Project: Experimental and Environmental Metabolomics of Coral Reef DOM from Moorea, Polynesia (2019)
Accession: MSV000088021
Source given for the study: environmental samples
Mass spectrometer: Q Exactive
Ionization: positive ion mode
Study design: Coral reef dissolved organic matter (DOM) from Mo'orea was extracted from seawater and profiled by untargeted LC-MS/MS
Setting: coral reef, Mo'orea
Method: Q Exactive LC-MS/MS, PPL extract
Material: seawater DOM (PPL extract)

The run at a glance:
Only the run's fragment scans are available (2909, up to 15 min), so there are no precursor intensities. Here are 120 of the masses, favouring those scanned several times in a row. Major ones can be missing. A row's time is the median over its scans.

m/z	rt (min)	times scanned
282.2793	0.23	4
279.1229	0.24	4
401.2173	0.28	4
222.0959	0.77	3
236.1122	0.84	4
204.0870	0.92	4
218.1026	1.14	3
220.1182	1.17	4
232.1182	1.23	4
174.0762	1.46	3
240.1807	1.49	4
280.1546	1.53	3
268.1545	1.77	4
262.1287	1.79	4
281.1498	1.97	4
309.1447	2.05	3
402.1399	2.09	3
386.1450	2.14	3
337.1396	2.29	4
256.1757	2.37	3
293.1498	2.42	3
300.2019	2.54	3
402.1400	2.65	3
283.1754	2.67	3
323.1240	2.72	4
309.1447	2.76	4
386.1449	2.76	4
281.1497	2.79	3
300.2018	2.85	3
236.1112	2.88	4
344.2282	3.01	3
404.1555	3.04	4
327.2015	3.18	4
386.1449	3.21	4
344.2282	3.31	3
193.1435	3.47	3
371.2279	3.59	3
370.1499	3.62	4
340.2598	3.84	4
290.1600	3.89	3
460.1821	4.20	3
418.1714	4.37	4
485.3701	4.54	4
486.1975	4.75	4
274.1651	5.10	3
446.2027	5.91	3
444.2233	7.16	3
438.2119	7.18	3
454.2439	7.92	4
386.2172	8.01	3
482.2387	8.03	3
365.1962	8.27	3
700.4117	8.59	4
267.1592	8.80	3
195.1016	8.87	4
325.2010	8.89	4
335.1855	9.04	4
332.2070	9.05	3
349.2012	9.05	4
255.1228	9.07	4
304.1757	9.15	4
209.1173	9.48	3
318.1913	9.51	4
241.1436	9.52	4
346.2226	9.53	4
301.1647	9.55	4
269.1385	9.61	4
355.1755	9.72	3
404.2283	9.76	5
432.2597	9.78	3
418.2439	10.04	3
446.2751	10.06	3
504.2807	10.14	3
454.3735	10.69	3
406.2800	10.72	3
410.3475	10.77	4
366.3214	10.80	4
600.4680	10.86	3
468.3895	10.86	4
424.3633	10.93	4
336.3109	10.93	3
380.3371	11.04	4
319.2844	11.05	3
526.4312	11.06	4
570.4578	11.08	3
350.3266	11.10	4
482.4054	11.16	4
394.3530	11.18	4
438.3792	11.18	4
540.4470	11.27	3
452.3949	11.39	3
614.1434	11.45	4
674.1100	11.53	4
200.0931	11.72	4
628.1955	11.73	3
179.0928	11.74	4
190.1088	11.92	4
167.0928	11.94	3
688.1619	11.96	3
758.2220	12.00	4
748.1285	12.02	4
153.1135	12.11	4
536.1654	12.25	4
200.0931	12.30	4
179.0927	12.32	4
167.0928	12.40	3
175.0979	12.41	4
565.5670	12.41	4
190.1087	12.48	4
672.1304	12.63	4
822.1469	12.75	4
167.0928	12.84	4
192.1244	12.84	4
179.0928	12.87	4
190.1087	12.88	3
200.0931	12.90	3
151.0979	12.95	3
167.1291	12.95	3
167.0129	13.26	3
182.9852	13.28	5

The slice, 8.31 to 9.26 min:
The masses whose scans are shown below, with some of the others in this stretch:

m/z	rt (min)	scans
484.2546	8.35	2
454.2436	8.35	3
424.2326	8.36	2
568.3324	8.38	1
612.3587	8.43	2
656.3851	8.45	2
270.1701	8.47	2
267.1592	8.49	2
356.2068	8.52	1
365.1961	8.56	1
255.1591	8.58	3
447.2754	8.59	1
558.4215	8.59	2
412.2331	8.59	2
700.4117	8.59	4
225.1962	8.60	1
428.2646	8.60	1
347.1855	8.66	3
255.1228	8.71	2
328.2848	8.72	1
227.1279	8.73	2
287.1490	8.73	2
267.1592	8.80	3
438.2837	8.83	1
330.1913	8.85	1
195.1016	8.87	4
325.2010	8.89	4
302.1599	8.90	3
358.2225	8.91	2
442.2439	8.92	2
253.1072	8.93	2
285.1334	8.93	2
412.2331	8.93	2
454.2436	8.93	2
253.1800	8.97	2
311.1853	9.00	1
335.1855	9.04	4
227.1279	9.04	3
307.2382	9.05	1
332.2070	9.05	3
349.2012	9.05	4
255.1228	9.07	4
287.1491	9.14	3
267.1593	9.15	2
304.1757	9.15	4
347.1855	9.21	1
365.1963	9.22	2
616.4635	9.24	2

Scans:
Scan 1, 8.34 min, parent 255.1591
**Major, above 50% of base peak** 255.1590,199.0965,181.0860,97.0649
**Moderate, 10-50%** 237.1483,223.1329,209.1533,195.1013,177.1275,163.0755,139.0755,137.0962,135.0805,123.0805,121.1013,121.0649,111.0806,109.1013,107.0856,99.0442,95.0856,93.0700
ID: Composition C14H23O4+; not identified further. (p = 1.00)

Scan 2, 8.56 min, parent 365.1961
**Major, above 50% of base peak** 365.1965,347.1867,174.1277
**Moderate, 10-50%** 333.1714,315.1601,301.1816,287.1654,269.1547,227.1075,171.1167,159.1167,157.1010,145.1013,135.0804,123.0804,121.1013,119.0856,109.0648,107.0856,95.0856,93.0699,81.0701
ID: Peaks explained: 347.1867 C20H27O5+, 287.1654 C18H23O3+, 123.0804 C8H11O+. Likely formula C20H28O6 ([M+H]+, ion C20H29O6+). (p = 0.83)

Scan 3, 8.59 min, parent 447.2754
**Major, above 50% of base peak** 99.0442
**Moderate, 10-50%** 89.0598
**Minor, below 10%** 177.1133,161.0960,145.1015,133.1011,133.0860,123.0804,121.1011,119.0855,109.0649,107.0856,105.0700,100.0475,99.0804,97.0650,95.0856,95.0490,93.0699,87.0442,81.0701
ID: Candidate ion formulas, none certain: C27H35N4O2+, score 0.43; C26H39O6+, score 0.18. Fragments with one fitting formula: 133.0860 C6H13O3+, 99.0442 C5H7O2+, 89.0598 C4H9O2+, 81.0701 C6H9+. Possible markers: 89.0598 (polyethylene glycol unit).

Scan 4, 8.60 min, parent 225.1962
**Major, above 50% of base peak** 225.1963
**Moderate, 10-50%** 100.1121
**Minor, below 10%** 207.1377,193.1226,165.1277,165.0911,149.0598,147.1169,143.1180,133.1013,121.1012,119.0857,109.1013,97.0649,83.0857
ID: Peaks explained: 143.1180 C7H15N2O+, 100.1121 C6H14N+. Likely Dicyclohexylurea, O=C(NC1CCCCC1)NC1CCCCC1 (C13H24N2O, [M+H]+). (p = 0.71). Likely class: Organic carbonic acids and derivatives.
Possible structures for C13H24N2O [M+H]+ (probability): Dicyclohexylurea, O=C(NC1CCCCC1)NC1CCCCC1: 71%; not listed: 29%

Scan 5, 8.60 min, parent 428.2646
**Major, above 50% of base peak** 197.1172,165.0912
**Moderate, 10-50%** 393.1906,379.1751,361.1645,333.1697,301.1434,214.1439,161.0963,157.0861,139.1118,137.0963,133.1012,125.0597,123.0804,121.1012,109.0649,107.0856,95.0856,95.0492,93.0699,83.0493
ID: Assigned ions: 197.1172 C11H17O3+, 165.0912 C10H13O2+, 95.0492 C6H7O+, 83.0493 C5H7O+. Likely formula C22H37NO7 ([M+H]+, ion C22H38NO7+). (p = 0.86)

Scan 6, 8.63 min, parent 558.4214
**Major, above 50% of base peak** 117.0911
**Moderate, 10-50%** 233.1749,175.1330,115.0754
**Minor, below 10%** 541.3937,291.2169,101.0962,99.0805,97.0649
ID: Assigned product ions: 233.1749 C12H25O4+, 175.1330 C9H19O3+, 117.0911 C6H13O2+, 115.0754 C6H11O2+, 99.0805 C6H11O+, 97.0649 C6H9O+. Tentatively PPG (9), CC(O)COC(C)COC(C)COC(C)COC(C)COC(C)COC(C)COC(C)COC(C)CO (C27H56O10, [M+NH4]+). (p = 0.66). Likely class: Organooxygen compounds.
Possible structures for C27H56O10 [M+NH4]+ (probability): PPG (9), CC(O)COC(C)COC(C)COC(C)COC(C)COC(C)COC(C)COC(C)COC(C)CO: 66%; not listed: 34%

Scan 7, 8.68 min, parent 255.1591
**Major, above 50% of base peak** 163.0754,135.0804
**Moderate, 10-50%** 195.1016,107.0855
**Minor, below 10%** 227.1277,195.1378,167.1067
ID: Peaks explained: 195.1016 C11H15O3+, 167.1067 C10H15O2+, 135.0804 C9H11O+, 107.0855 C8H11+. Likely formula C14H22O4 ([M+H]+, ion C14H23O4+). (p = 0.86)

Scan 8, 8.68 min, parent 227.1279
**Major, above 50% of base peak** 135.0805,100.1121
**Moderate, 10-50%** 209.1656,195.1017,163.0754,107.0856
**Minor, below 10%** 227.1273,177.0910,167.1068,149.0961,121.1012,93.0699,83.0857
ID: Fragments: 195.1017 C11H15O3+, 163.0754 C10H11O2+, 135.0805 C9H11O+, 107.0856 C8H11+. Likely formula C12H18O4 ([M+H]+, ion C12H19O4+). (p = 0.90)

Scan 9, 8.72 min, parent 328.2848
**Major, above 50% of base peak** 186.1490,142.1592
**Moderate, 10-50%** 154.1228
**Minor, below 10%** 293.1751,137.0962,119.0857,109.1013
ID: Peaks explained: 186.1490 C10H20NO2+, 154.1228 C9H16NO+, 142.1592 C9H20N+. Best ion formula, uncertain: C19H38NO3+. (p = 0.88)

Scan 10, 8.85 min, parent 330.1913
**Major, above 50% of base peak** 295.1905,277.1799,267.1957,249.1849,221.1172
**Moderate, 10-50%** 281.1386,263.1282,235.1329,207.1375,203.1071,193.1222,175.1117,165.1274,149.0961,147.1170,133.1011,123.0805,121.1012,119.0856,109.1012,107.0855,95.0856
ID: Fragment formulas: 281.1386 C15H21O5+, 221.1172 C13H17O3+, 123.0805 C8H11O+. Likely formula C16H24O6 ([M+NH4]+, ion C16H28NO6+). (p = 0.99)

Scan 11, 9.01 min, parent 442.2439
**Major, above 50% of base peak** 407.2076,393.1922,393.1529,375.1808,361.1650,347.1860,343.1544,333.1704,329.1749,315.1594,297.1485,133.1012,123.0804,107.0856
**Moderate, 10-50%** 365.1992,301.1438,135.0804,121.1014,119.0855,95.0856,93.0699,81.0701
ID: Peaks explained: 393.1922 C21H29O7+, 375.1808 C21H27O6+, 315.1594 C19H23O4+. Likely formula C22H32O8 ([M+NH4]+, ion C22H36NO8+). (p = 0.97)

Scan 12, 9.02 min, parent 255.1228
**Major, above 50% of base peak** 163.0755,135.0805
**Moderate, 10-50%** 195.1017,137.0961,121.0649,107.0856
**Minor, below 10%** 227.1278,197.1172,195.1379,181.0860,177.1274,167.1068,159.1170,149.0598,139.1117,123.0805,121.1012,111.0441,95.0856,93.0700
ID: Fragments: 163.0755 C10H11O2+, 135.0805 C9H11O+, 107.0856 C8H11+. Composition C13H19O5+; not identified further. (p = 1.00)

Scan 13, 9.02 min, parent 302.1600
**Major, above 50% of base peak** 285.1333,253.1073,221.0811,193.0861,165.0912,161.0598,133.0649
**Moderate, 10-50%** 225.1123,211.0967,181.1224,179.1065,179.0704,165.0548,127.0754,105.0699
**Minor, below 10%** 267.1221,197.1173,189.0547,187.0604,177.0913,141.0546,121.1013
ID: Likely formula C14H20O6 ([M+NH4]+, ion C14H24NO6+). (p = 0.96).
Possible structures for C14H20O6 [M+NH4]+ (probability): trimethyl (2S,3S)-bicyclo[2.2.2]octane-1,2,3-tricarboxylate, COC(=O)C1C2CCC(C(=O)OC)(CC2)C1C(=O)OC: 13%; not listed: 87%

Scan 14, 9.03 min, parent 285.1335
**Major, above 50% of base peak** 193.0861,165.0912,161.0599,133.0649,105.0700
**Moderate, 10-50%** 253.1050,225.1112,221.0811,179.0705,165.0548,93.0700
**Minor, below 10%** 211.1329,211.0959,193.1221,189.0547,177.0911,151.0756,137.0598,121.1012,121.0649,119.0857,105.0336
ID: Comes out with scan 13, and the two masses fit one molecule, C14H20O6, as [M+NH4]+ there and [M+H]+ here. The ion is then C14H21O6+.

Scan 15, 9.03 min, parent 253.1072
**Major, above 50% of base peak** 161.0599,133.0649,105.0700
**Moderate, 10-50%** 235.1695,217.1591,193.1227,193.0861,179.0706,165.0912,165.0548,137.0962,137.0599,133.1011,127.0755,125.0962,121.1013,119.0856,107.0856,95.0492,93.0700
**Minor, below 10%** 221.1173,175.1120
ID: Assigned product ions: 133.0649 C9H9O+, 105.0700 C8H9+. Composition C13H17O5+; not identified further. (p = 1.00)

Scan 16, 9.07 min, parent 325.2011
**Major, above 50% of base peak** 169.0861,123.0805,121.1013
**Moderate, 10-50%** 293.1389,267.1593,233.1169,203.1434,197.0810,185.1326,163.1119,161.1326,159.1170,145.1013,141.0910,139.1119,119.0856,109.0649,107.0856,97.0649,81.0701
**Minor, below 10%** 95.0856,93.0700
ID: Fragments: 123.0805 C8H11O+, 121.1013 C9H13+. Composition C18H29O5+; not identified further. (p = 0.99)

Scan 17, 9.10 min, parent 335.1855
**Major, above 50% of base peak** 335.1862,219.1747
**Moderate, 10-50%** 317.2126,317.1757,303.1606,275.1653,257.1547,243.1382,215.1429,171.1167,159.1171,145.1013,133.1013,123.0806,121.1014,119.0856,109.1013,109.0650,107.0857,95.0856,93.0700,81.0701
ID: Fragment formulas: 317.1757 C19H25O4+, 257.1547 C17H21O2+, 219.1747 C15H23O+, 123.0806 C8H11O+, 121.1014 C9H13+, 119.0856 C9H11+. Composition C19H27O5+; not identified further. (p = 1.00)

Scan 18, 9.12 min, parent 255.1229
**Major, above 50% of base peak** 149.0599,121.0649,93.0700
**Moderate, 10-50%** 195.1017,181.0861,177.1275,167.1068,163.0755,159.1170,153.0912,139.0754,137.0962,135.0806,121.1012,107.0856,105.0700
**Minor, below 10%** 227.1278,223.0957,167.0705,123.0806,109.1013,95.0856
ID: Assigned ions: 149.0599 C9H9O2+, 121.0649 C8H9O+, 107.0856 C8H11+, 93.0700 C7H9+. Composition C13H19O5+; not identified further. (p = 1.00)

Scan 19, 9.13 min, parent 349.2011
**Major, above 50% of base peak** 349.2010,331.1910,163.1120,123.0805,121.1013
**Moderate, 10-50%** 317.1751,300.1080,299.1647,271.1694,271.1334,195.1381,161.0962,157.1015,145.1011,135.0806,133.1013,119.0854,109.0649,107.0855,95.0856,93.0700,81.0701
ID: Fragment formulas: 331.1910 C20H27O4+, 317.1751 C19H25O4+, 195.1381 C12H19O2+, 163.1120 C11H15O+, 123.0805 C8H11O+, 121.1013 C9H13+. Composition C20H29O5+; not identified further. (p = 1.00)

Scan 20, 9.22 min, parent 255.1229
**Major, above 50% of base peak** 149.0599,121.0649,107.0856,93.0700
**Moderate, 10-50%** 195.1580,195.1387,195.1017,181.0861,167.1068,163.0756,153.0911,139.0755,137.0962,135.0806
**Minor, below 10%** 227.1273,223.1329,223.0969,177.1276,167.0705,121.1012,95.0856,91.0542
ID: Assigned product ions: 107.0856 C8H11+, 93.0700 C7H9+. Composition C13H19O5+; not identified further. (p = 1.00)

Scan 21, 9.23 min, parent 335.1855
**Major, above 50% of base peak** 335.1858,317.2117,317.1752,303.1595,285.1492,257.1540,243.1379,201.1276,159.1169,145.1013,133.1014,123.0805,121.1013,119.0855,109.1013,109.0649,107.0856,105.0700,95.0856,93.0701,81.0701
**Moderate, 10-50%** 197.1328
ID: Assigned ions: 317.1752 C19H25O4+, 257.1540 C17H21O2+, 133.1014 C10H13+, 123.0805 C8H11O+, 119.0855 C9H11+, 107.0856 C8H11+. Composition C19H27O5+; not identified further. (p = 1.00)

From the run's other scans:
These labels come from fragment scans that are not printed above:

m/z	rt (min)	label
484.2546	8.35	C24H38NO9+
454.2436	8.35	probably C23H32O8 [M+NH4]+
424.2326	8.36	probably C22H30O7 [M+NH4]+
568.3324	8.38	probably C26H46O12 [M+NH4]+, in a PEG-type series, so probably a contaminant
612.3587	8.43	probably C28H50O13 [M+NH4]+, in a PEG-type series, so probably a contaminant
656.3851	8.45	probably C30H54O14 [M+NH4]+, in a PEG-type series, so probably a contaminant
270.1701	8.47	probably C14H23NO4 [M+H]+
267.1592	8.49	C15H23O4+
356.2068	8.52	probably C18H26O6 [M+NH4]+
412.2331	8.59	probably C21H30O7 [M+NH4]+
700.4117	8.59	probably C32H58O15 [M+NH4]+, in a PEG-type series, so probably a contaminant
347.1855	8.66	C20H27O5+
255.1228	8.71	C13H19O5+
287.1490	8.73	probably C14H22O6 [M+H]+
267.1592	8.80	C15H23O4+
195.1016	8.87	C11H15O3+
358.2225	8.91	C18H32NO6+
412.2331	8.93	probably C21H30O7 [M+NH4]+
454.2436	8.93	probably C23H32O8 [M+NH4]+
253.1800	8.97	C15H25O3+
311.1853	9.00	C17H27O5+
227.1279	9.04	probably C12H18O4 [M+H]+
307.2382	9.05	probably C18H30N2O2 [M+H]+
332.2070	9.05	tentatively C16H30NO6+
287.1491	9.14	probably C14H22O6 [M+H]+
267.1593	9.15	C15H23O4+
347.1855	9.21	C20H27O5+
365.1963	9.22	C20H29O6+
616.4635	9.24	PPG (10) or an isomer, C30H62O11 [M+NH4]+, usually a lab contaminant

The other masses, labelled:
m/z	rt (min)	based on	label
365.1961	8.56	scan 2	probably C20H28O6 [M+H]+
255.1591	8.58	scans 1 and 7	probably C14H22O4 [M+H]+
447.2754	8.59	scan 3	unknown
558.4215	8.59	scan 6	tentatively PPG (9), C27H56O10 [M+NH4]+, usually a lab contaminant
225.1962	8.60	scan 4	likely Dicyclohexylurea, C13H24N2O [M+H]+, usually a lab contaminant
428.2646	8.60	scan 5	probably C22H37NO7 [M+H]+
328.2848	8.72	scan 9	tentatively C19H38NO3+
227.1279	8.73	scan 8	probably C12H18O4 [M+H]+
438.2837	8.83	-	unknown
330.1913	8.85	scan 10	probably C16H24O6 [M+NH4]+
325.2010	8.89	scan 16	C18H29O5+
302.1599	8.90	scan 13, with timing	probably [M+NH4]+ of the molecule that gives 285.1334 (C14H20O6)
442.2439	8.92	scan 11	probably C22H32O8 [M+NH4]+
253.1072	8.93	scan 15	C13H17O5+
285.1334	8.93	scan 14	probably C14H20O6 [M+H]+
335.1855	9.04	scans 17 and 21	C19H27O5+
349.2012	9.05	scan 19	C20H29O5+
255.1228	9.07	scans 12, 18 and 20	C13H19O5+
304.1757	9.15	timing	probably [M+NH4]+ of the molecule that gives 287.1491 (C14H22O6)

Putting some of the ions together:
- At 8.93 min, 2 masses probably come from one molecule, C14H20O6: 285.1334 [M+H]+ and 302.1599 [M+NH4]+.
- At 9.14 min, 2 masses probably come from one molecule, C14H22O6: 287.1491 [M+H]+ and 304.1757 [M+NH4]+.